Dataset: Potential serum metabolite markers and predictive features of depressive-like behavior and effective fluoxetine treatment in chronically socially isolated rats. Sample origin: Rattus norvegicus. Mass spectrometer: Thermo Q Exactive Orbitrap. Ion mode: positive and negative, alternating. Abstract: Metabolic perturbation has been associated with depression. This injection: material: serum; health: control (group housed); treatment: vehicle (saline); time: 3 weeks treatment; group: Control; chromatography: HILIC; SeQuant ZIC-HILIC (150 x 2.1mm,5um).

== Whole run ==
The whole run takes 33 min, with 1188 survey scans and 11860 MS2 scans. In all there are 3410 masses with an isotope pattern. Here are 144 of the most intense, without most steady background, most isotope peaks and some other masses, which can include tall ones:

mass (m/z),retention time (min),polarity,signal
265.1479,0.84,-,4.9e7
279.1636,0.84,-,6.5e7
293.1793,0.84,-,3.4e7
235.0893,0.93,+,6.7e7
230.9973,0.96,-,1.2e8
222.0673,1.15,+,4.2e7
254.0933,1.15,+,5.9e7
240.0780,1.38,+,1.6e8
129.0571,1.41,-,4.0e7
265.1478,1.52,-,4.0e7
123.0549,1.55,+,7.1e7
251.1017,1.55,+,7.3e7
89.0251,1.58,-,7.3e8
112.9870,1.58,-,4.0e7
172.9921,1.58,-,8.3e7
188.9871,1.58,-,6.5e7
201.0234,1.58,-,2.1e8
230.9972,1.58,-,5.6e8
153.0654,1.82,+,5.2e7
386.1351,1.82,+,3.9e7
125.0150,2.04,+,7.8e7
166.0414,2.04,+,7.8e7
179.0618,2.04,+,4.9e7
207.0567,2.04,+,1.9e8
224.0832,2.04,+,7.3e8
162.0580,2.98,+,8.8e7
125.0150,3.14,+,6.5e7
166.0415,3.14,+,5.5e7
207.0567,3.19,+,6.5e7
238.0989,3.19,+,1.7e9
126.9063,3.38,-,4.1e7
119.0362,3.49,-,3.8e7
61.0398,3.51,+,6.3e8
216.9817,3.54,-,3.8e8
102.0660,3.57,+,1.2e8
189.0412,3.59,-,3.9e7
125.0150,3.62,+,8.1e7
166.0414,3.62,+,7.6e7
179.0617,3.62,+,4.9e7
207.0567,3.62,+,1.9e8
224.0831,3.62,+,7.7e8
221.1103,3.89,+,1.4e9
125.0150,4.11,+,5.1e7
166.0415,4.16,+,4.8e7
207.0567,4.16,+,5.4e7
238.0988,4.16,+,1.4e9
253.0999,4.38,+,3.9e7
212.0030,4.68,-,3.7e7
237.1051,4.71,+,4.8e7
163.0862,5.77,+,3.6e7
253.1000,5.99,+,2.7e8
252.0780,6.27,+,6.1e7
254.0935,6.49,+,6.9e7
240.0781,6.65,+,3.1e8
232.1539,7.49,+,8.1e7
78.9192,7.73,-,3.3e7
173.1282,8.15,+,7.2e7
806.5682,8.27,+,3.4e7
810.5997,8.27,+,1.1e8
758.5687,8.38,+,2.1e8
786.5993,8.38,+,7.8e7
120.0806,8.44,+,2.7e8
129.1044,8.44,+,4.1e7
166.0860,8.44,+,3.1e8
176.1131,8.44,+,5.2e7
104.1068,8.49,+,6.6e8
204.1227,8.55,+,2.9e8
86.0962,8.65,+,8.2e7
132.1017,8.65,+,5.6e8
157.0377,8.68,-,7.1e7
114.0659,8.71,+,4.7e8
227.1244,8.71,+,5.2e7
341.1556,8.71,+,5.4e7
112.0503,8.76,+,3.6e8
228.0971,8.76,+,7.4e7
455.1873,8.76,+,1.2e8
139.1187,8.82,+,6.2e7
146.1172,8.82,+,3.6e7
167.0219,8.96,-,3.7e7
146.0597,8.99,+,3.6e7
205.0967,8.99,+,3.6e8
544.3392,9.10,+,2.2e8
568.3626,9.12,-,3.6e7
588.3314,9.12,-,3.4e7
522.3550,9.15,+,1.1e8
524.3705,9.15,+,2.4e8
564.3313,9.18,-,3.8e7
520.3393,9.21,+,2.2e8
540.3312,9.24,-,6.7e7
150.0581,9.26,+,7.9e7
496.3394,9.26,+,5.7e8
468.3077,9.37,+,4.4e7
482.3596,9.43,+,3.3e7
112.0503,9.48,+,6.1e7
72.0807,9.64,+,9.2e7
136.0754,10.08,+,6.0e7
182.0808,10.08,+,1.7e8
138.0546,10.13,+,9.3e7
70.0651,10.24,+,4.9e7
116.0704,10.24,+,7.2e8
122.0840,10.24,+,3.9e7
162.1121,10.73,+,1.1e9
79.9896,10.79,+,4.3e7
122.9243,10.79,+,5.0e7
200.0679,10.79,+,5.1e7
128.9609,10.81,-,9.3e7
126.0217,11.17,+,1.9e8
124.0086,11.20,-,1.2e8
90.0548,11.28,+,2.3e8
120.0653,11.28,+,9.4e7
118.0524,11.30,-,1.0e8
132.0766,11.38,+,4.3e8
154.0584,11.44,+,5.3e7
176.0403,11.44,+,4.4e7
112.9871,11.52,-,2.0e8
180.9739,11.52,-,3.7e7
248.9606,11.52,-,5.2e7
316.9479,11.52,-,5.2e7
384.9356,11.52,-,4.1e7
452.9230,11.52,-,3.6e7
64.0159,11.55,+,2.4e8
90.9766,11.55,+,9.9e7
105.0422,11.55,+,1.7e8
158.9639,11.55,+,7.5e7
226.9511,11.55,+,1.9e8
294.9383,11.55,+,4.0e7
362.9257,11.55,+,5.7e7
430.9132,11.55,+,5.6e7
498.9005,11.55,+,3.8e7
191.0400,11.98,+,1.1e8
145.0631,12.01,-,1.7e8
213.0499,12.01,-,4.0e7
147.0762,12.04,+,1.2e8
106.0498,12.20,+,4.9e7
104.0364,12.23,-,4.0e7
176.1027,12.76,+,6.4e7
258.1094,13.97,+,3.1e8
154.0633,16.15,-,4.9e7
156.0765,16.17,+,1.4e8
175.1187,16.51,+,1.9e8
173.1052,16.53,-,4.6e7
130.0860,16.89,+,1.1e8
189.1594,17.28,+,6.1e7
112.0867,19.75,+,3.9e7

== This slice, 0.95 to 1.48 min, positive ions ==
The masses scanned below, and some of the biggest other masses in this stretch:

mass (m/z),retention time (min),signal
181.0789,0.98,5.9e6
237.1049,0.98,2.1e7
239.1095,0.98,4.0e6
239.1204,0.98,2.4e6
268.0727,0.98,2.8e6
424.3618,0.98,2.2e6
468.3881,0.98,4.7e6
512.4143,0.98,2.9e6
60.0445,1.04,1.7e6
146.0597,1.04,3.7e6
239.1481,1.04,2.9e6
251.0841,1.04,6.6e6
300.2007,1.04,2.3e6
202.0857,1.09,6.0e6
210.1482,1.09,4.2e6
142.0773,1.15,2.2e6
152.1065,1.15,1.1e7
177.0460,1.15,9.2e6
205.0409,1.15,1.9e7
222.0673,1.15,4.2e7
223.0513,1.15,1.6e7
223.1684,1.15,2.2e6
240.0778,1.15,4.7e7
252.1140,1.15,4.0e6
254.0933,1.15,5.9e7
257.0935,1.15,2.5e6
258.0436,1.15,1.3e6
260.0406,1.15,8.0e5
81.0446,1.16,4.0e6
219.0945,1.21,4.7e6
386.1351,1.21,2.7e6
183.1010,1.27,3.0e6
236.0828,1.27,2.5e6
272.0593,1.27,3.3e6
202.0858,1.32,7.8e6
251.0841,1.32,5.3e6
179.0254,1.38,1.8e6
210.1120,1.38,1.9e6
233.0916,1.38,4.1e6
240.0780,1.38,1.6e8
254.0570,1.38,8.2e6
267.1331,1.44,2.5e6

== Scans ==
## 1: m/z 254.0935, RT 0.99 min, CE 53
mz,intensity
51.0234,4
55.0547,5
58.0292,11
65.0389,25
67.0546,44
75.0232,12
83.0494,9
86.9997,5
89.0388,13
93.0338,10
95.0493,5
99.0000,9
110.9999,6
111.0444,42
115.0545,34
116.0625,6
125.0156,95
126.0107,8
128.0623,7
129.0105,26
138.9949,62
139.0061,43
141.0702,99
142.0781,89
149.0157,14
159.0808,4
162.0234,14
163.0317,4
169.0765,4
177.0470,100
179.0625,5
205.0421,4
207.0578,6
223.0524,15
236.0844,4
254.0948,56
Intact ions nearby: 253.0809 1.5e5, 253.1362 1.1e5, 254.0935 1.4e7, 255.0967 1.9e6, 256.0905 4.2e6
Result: Likely formula C13H16ClNO2 ([M+H]+, ion C13H17ClNO2+). (p = 0.74).
Ranked candidates for C13H16ClNO2 [M+H]+: Cyclohexanone, 2-(2-chlorophenyl)-6-hydroxy-2-(methylamino), CNC1(c2ccccc2Cl)CCCC(O)C1=O (0.35) | CNC1(c2ccccc2Cl)CCC(O)CC1=O (0.12) | something else (0.53)
Peaks: 254.0948 C13H17ClNO2+ (precursor) | 236.0844 C13H15ClNO+ (H2O lost) | 223.0524 C12H12ClO2+ (CH5N lost) | 207.0578 C12H12ClO+ (CH5NO lost) | 179.0625 C11H12Cl+ (C2H5NO2 lost) | 177.0470 C11H10Cl+ (C2H7NO2 lost) | 163.0317 C10H8Cl+ (C3H9NO2 lost) | 162.0234 C10H7Cl+• | 159.0808 C11H11O+ (C2H6ClNO lost) | 149.0157 C9H6Cl+ | 142.0781 C11H10+• | 141.0702 C11H9+ | 138.9949 C7H4ClO+ | 129.0105 C6H6ClO+ | 126.0107 C6H5ClN+ | 125.0156 C7H6Cl+ | 115.0545 C9H7+ | 111.0444 C6H7O2+ | 110.9999 C6H4Cl+ | 99.0000 C5H4Cl+ | 95.0493 C6H7O+ | 93.0338 C6H5O+ | 89.0388 C7H5+ | 86.9997 C4H4Cl+ | 83.0494 C5H7O+ | 67.0546 C5H7+ | 65.0389 C5H5+ | 58.0292 C2H4NO+ | 55.0547 C4H7+

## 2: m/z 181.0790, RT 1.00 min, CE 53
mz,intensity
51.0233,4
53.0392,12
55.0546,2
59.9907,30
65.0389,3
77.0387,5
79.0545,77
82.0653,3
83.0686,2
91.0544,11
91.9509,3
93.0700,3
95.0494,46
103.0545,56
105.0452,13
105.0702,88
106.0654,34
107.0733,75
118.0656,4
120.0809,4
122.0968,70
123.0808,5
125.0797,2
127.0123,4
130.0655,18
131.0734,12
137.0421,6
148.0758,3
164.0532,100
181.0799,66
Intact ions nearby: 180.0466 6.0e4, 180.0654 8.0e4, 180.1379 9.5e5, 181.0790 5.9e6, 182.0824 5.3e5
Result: The ion is C9H13N2S+. (p = 0.95). Likely class: Benzene and substituted derivatives. May be an in-source fragment.
Peaks: 181.0799 C9H13N2S+ (precursor) | 164.0532 C9H10NS+ (NH3 lost) | 137.0421 C8H9S+ (CH4N2 lost) | 131.0734 C9H9N+• | 130.0655 C9H8N+ | 122.0968 C8H12N+ (CHNS lost) | 118.0656 C8H8N+ (CH5NS lost) | 107.0733 C7H9N+• | 106.0654 C7H8N+ (C2H5NS lost) | 105.0702 C8H9+ (CH4N2S lost) | 105.0452 C6H5N2+ (C3H8S lost) | 103.0545 C8H7+ (CH6N2S lost) | 91.0544 C7H7+ (C2H6N2S lost) | 79.0545 C6H7+ | 77.0387 C6H5+ | 59.9907 CH2NS+ | 53.0392 C4H5+ | 51.0233 C4H3+

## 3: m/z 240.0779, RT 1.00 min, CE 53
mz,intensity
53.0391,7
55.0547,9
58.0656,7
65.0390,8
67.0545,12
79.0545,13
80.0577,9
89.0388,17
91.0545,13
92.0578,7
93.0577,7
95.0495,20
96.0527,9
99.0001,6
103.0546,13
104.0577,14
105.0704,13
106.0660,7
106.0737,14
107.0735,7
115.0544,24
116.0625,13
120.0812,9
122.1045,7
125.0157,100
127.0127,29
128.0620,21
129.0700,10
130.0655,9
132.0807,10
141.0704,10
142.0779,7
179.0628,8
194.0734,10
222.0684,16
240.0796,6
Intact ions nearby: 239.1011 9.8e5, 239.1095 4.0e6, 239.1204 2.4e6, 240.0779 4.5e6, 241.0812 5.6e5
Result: The ion is C12H15ClNO2+. Another ion of the same compound would help confirm this. (p = 0.97).
Peaks: 240.0796 C12H15ClNO2+ (precursor) | 222.0684 C12H13ClNO+ (H2O lost) | 194.0734 C11H13ClN+ (CH2O2 lost) | 179.0628 C11H12Cl+ (CH3NO2 lost) | 141.0704 C11H9+ | 129.0700 C10H9+ | 128.0620 C10H8+• | 125.0157 C7H6Cl+ | 116.0625 C9H8+• | 115.0544 C9H7+ | 105.0704 C8H9+ | 103.0546 C8H7+ | 99.0001 C5H4Cl+ | 95.0495 C6H7O+ | 91.0545 C7H7+ | 89.0388 C7H5+ | 79.0545 C6H7+ | 67.0545 C5H7+ | 65.0390 C5H5+ | 55.0547 C4H7+ | 53.0391 C4H5+

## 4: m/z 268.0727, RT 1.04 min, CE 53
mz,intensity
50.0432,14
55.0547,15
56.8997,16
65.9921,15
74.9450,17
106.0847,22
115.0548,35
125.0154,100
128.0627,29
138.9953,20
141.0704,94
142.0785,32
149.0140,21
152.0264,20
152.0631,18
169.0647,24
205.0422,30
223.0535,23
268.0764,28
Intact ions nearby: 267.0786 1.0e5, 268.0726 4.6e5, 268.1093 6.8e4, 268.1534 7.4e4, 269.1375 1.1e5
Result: Tentative composition C13H15ClNO3+. A better scan would help confirm this. (p = 0.81).
Peaks: 268.0764 C13H15ClNO3+ (precursor) | 223.0535 C12H12ClO2+ (CH3NO lost) | 205.0422 C12H10ClO+ (CH5NO2 lost) | 169.0647 C12H9O+ | 152.0631 C12H8+• | 152.0264 C8H7ClN+ | 142.0785 C11H10+• | 141.0704 C11H9+ | 138.9953 C7H4ClO+ | 128.0627 C10H8+• | 125.0154 C7H6Cl+ | 115.0548 C9H7+ | 55.0547 C4H7+

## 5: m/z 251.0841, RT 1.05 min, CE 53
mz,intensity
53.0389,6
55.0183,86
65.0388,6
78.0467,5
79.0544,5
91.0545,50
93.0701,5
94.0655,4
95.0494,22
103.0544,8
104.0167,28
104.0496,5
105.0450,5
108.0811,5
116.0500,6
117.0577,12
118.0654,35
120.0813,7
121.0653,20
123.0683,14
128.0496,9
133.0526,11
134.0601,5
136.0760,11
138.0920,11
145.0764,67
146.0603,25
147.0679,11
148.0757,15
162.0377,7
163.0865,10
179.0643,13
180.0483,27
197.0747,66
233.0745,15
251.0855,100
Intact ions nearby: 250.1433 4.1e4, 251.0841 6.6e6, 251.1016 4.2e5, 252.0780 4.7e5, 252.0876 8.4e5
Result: Likely formula C12H14N2O2S ([M+H]+, ion C12H15N2O2S+). (p = 0.94).
Peaks: 251.0855 C12H15N2O2S+ (precursor) | 233.0745 C12H13N2OS+ (H2O lost) | 197.0747 C9H13N2OS+ (C3H2O lost) | 180.0483 C9H10NOS+ (C3H5NO lost) | 179.0643 C9H11N2S+ (C3H4O2 lost) | 163.0865 C9H11N2O+ (C3H4OS lost) | 162.0377 C9H8NS+ (C3H7NO2 lost) | 148.0757 C9H10NO+ | 147.0679 C9H9NO+• | 146.0603 C9H8NO+ | 145.0764 C9H9N2+ | 138.0920 C8H12NO+ | 136.0760 C8H10NO+ | 134.0601 C8H8NO+ | 133.0526 C8H7NO+• | 128.0496 C9H6N+ | 123.0683 C7H9NO+• | 121.0653 C8H9O+ | 120.0813 C8H10N+ | 118.0654 C8H8N+ | 117.0577 C8H7N+• | 116.0500 C8H6N+ | 108.0811 C7H10N+ | 105.0450 C6H5N2+ | 104.0496 C7H6N+ | 104.0167 C3H6NOS+ | 103.0544 C8H7+ | 95.0494 C6H7O+ | 94.0655 C6H8N+ | 93.0701 C7H9+ | 91.0545 C7H7+ | 79.0544 C6H7+ | 65.0388 C5H5+ | 55.0183 C3H3O+ | 53.0389 C4H5+

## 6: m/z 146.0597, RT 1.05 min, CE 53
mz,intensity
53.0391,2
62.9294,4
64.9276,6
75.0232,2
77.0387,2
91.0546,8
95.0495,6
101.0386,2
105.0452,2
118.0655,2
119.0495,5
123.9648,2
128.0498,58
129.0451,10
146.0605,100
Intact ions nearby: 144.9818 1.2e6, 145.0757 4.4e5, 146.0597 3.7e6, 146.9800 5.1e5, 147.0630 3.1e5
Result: Appears at about the same time as scan 5, whose fragments include this mass, so it may be a piece broken off in the ion source. Going by this scan only: The ion is C9H8NO+. (p = 1.00). Likely class: Isoquinolines and derivatives. May be an in-source fragment.
Peaks: 146.0605 C9H8NO+ (precursor) | 128.0498 C9H6N+ (H2O lost) | 119.0495 C8H7O+ (HCN lost) | 91.0546 C7H7+ (C2HNO lost)

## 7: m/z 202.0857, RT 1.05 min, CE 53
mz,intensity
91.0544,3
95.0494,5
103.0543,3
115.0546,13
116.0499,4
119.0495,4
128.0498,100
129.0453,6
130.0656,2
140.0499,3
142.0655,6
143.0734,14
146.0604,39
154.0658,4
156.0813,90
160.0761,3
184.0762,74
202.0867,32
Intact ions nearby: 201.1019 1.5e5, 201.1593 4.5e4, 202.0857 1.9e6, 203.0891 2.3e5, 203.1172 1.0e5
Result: Level 4: C12H11NO2 | [M+H]+.
Peaks: 202.0867 C12H12NO2+ (precursor) | 184.0762 C12H10NO+ (H2O lost) | 156.0813 C11H10N+ (CH2O2 lost) | 146.0604 C9H8NO+ (C3H4O lost) | 143.0734 C10H9N+• | 142.0655 C10H8N+ (C2H4O2 lost) | 128.0498 C9H6N+ (C3H6O2 lost) | 115.0546 C9H7+ (C3H5NO2 lost) | 95.0494 C6H7O+

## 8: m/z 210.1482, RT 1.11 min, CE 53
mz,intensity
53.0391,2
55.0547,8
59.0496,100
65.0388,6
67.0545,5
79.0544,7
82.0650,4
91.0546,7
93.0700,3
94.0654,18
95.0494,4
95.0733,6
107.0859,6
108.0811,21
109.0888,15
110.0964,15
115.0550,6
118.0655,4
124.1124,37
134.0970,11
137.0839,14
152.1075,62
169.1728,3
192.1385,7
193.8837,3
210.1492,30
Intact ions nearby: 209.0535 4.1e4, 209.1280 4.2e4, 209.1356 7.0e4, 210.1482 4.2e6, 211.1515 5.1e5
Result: The ion is C12H20NO2+. (p = 0.99).
Peaks: 210.1492 C12H20NO2+ (precursor) | 192.1385 C12H18NO+ (H2O lost) | 152.1075 C9H14NO+ (C3H6O lost) | 137.0839 C8H11NO+• | 134.0970 C9H12N+ (C3H8O2 lost) | 124.1124 C8H14N+ (C4H6O2 lost) | 115.0550 C9H7+ | 110.0964 C7H12N+ | 108.0811 C7H10N+ | 107.0859 C8H11+ | 95.0494 C6H7O+ | 94.0654 C6H8N+ | 91.0546 C7H7+ | 82.0650 C5H8N+ | 79.0544 C6H7+ | 67.0545 C5H7+ | 65.0388 C5H5+ | 59.0496 C3H7O+ | 55.0547 C4H7+

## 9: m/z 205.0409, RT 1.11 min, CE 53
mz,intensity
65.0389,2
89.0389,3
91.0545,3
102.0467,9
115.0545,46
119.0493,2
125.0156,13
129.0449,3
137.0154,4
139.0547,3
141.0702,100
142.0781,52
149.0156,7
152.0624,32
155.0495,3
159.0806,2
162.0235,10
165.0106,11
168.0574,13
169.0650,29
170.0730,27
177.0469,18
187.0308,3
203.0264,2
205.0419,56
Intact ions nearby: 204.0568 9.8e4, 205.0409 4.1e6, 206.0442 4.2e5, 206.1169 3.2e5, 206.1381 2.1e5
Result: The ion is C12H10ClO+. (p = 0.99).
Ranked candidates: Clc1ccccc1C=Cc1ccco1 as [M+H]+ (in silico) (0.13) | 1-(7-chloro-1-benzofuran-2-yl)but-3-en-1-ol, C=CCC(O)c1cc2cccc(Cl)c2o1 as [M+H-H2O]+ (0.09) | 2-[(E)-2-(4-chlorophenyl)ethenyl]furan, Clc1ccc(C=Cc2ccco2)cc1 as [M+H]+ (0.08) | (7-chloro-1-benzofuran-2-yl)-cyclopropylmethanol, OC(c1cc2cccc(Cl)c2o1)C1CC1 as [M+H-H2O]+ (0.07) | something else (0.63)
Peaks: 205.0419 C12H10ClO+ (precursor) | 177.0469 C11H10Cl+ (CO lost) | 170.0730 C12H10O+• | 169.0650 C12H9O+ (HCl lost) | 165.0106 C9H6ClO+ (C3H4 lost) | 152.0624 C12H8+• | 149.0156 C9H6Cl+ (C3H4O lost) | 142.0781 C11H10+• | 141.0702 C11H9+ (CHClO lost) | 125.0156 C7H6Cl+ (C5H4O lost) | 115.0545 C9H7+ (C3H3ClO lost)

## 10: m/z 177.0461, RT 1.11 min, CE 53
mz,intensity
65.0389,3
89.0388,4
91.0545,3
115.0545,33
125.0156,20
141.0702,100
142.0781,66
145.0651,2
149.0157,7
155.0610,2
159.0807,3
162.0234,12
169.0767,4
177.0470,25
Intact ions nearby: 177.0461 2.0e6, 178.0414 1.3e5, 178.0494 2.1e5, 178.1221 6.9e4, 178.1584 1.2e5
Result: The ion is C11H10Cl+. May be an in-source fragment. (p = 0.99).
Peaks: 177.0470 C11H10Cl+ (precursor) | 162.0234 C10H7Cl+• | 149.0157 C9H6Cl+ (C2H4 lost) | 142.0781 C11H10+• | 141.0702 C11H9+ (HCl lost) | 125.0156 C7H6Cl+ (C4H4 lost) | 115.0545 C9H7+ (C2H3Cl lost) | 89.0388 C7H5+ (C4H5Cl lost)

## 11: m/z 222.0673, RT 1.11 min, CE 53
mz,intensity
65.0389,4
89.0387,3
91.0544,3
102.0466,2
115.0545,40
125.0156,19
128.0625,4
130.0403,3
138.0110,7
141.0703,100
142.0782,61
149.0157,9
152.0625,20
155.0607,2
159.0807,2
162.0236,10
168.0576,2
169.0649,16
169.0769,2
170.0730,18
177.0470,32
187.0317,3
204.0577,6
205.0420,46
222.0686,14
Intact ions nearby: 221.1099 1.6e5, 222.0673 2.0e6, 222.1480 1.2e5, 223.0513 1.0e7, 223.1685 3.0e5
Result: The ion is C12H13ClNO+. (p = 1.00).
Peaks: 222.0686 C12H13ClNO+ (precursor) | 205.0420 C12H10ClO+ (NH3 lost) | 204.0577 C12H11ClN+ (H2O lost) | 177.0470 C11H10Cl+ (CH3NO lost) | 169.0649 C9H12ClN+• | 162.0236 C10H7Cl+• | 152.0625 C12H8+• | 149.0157 C9H6Cl+ (C3H7NO lost) | 142.0782 C11H10+• | 141.0703 C11H9+ (CH4ClNO lost) | 138.0110 C7H5ClN+ (C5H8O lost) | 125.0156 C7H6Cl+ (C5H7NO lost) | 115.0545 C9H7+

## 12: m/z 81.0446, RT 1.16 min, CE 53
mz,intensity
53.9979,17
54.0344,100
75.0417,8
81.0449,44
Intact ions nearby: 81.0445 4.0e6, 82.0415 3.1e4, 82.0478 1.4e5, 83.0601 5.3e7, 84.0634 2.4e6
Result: Likely formula C4H4N2 ([M+H]+, ion C4H5N2+). (p = 0.95).
Peaks: 81.0449 C4H5N2+ (precursor) | 54.0344 C3H4N+ (HCN lost)

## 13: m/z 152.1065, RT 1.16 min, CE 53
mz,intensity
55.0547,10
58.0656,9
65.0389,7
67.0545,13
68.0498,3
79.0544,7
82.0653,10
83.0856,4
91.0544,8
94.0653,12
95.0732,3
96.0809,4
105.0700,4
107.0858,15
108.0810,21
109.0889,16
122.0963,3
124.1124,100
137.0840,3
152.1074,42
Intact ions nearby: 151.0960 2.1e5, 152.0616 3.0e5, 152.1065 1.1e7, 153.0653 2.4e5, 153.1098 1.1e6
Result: The ion is C9H14NO+. (p = 0.99).
Peaks: 152.1074 C9H14NO+ (precursor) | 124.1124 C8H14N+ (CO lost) | 108.0810 C7H10N+ (C2H4O lost) | 107.0858 C8H11+ (CH3NO lost) | 94.0653 C6H8N+ (C3H6O lost) | 91.0544 C7H7+ (C2H7NO lost) | 82.0653 C5H8N+ (C4H6O lost) | 79.0544 C6H7+ (C3H7NO lost) | 67.0545 C5H7+ (C4H7NO lost) | 65.0389 C5H5+ (C4H9NO lost) | 58.0656 C3H8N+ (C6H6O lost) | 55.0547 C4H7+ (C5H7NO lost)

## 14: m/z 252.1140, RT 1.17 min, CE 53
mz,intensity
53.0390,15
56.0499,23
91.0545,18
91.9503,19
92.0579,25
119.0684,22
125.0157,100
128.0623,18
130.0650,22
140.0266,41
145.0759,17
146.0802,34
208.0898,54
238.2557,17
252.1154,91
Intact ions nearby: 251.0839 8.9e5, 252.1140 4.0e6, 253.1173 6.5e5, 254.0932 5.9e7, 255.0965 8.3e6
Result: Formula candidates: C14H19ClNO+ 0.52. If right, neutral C14H18ClNO, [M+H]+. If C14H19ClNO+: peaks explained: 208.0898 C12H15ClN+, 140.0266 C7H7ClN+, 130.0650 C9H8N+, 125.0157 C7H6Cl+, 91.0545 C7H7+, 56.0499 C3H6N+, 53.0390 C4H5+.

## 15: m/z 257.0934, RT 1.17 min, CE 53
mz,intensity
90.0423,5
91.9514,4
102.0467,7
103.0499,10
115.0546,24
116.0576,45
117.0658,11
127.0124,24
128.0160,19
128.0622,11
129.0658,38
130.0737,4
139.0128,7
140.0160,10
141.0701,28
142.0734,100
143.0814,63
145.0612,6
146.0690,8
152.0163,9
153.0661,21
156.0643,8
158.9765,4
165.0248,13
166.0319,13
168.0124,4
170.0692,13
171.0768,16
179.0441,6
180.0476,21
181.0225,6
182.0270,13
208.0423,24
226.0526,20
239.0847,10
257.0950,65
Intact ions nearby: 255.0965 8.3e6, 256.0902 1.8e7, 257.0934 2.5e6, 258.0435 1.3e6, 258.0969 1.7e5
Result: Neutral losses: CH5N to 226.0526, C3H9NO2 to 166.0319.

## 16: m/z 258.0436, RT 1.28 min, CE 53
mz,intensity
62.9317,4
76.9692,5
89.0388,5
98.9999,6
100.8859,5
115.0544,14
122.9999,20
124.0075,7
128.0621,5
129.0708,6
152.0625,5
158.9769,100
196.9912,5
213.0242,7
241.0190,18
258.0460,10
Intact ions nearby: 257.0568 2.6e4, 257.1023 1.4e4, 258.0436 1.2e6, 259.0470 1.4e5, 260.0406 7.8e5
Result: Tentative composition C13H14ClKN+. Another ion of the same compound would help confirm this. Much of the strong signal is not assigned to this ion.

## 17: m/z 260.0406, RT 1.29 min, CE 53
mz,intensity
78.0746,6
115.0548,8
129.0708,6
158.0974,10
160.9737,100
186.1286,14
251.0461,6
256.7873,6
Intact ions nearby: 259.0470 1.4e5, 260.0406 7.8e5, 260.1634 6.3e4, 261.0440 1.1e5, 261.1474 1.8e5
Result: No confident match or formula.

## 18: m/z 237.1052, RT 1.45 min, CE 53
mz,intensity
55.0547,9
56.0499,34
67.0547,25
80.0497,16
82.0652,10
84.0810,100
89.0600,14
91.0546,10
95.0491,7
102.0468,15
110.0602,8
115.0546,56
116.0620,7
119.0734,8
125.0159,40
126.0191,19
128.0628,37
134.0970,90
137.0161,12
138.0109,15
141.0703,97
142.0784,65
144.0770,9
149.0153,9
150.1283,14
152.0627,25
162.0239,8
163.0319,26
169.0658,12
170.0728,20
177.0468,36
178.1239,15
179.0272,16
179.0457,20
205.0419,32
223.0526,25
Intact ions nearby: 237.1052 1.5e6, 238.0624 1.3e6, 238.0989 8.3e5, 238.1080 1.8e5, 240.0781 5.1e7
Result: Likely formula C12H16N2OS ([M+H]+, ion C12H17N2OS+). A better scan would help confirm this. (p = 0.84).
Peaks: 179.0272 C8H7N2OS+ (C4H10 lost) | 178.1239 C11H16NO+ (CHNS lost) | 150.1283 C10H16N+ (C2HNOS lost) | 142.0784 C11H10+• | 141.0703 C11H9+ | 134.0970 C9H12N+ | 128.0628 C10H8+• | 115.0546 C9H7+ | 110.0602 C6H8NO+ | 102.0468 C8H6+• | 95.0491 C6H7O+ | 91.0546 C7H7+ | 84.0810 C5H10N+ | 82.0652 C5H8N+ | 80.0497 C5H6N+ | 67.0547 C5H7+ | 56.0499 C3H6N+ | 55.0547 C4H7+

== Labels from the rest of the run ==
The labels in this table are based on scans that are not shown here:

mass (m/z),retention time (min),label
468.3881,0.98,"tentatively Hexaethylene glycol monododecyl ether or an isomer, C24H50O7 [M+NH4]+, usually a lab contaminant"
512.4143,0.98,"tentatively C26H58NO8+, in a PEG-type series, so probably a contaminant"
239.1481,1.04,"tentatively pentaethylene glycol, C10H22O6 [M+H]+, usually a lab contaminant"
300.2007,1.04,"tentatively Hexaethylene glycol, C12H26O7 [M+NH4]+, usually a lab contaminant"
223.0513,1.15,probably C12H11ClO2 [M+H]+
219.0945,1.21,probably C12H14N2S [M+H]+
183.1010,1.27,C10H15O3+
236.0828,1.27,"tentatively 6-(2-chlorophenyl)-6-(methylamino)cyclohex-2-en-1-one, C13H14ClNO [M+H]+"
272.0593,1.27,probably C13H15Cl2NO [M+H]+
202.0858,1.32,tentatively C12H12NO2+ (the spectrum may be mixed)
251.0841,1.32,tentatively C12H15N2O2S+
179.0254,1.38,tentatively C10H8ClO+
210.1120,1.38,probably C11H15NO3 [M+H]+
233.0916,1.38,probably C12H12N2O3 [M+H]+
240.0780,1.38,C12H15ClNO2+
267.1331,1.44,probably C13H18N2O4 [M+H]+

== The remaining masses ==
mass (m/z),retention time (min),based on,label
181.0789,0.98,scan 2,C9H13N2S+
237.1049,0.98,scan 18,probably C12H16N2OS [M+H]+
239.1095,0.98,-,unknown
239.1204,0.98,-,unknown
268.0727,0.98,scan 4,tentatively C13H15ClNO3+
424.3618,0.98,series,"likely an ethoxylated polymer, one of a series 44.026 Da apart in neutral mass"
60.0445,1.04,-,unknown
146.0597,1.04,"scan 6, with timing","C9H8NO+, probably an in-source fragment of the molecule that gives 251.0841 (C12H14N2O2S)"
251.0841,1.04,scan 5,probably C12H14N2O2S [M+H]+
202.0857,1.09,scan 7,probably C12H11NO2 [M+H]+
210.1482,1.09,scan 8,C12H20NO2+
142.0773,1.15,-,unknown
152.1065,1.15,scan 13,C9H14NO+
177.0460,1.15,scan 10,C11H10Cl+
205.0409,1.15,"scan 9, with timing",probably [M+H-H2O]+ of the molecule that gives 223.0513 (C12H11ClO2)
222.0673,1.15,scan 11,C12H13ClNO+
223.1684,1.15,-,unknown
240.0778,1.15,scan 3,probably C12H15ClNO2+
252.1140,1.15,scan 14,unknown
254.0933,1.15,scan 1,probably C13H16ClNO2 [M+H]+
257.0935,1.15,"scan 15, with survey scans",probably an isotope peak of 254.0933
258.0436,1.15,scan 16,tentatively C13H14ClKN+ (the spectrum may be mixed)
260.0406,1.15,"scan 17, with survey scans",probably an isotope peak of 258.0436
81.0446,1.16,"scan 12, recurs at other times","probably C4H4N2 [M+H]+ (perhaps background, or a peak's tail)"
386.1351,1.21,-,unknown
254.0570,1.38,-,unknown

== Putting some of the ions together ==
- At 1.04 min, 2 masses probably come from one molecule, C12H14N2O2S: 251.0841 [M+H]+ and 146.0597 fragment.
- At 1.15 min, 2 masses probably come from one molecule, C12H11ClO2: 223.0513 [M+H]+ and 205.0409 [M+H-H2O]+.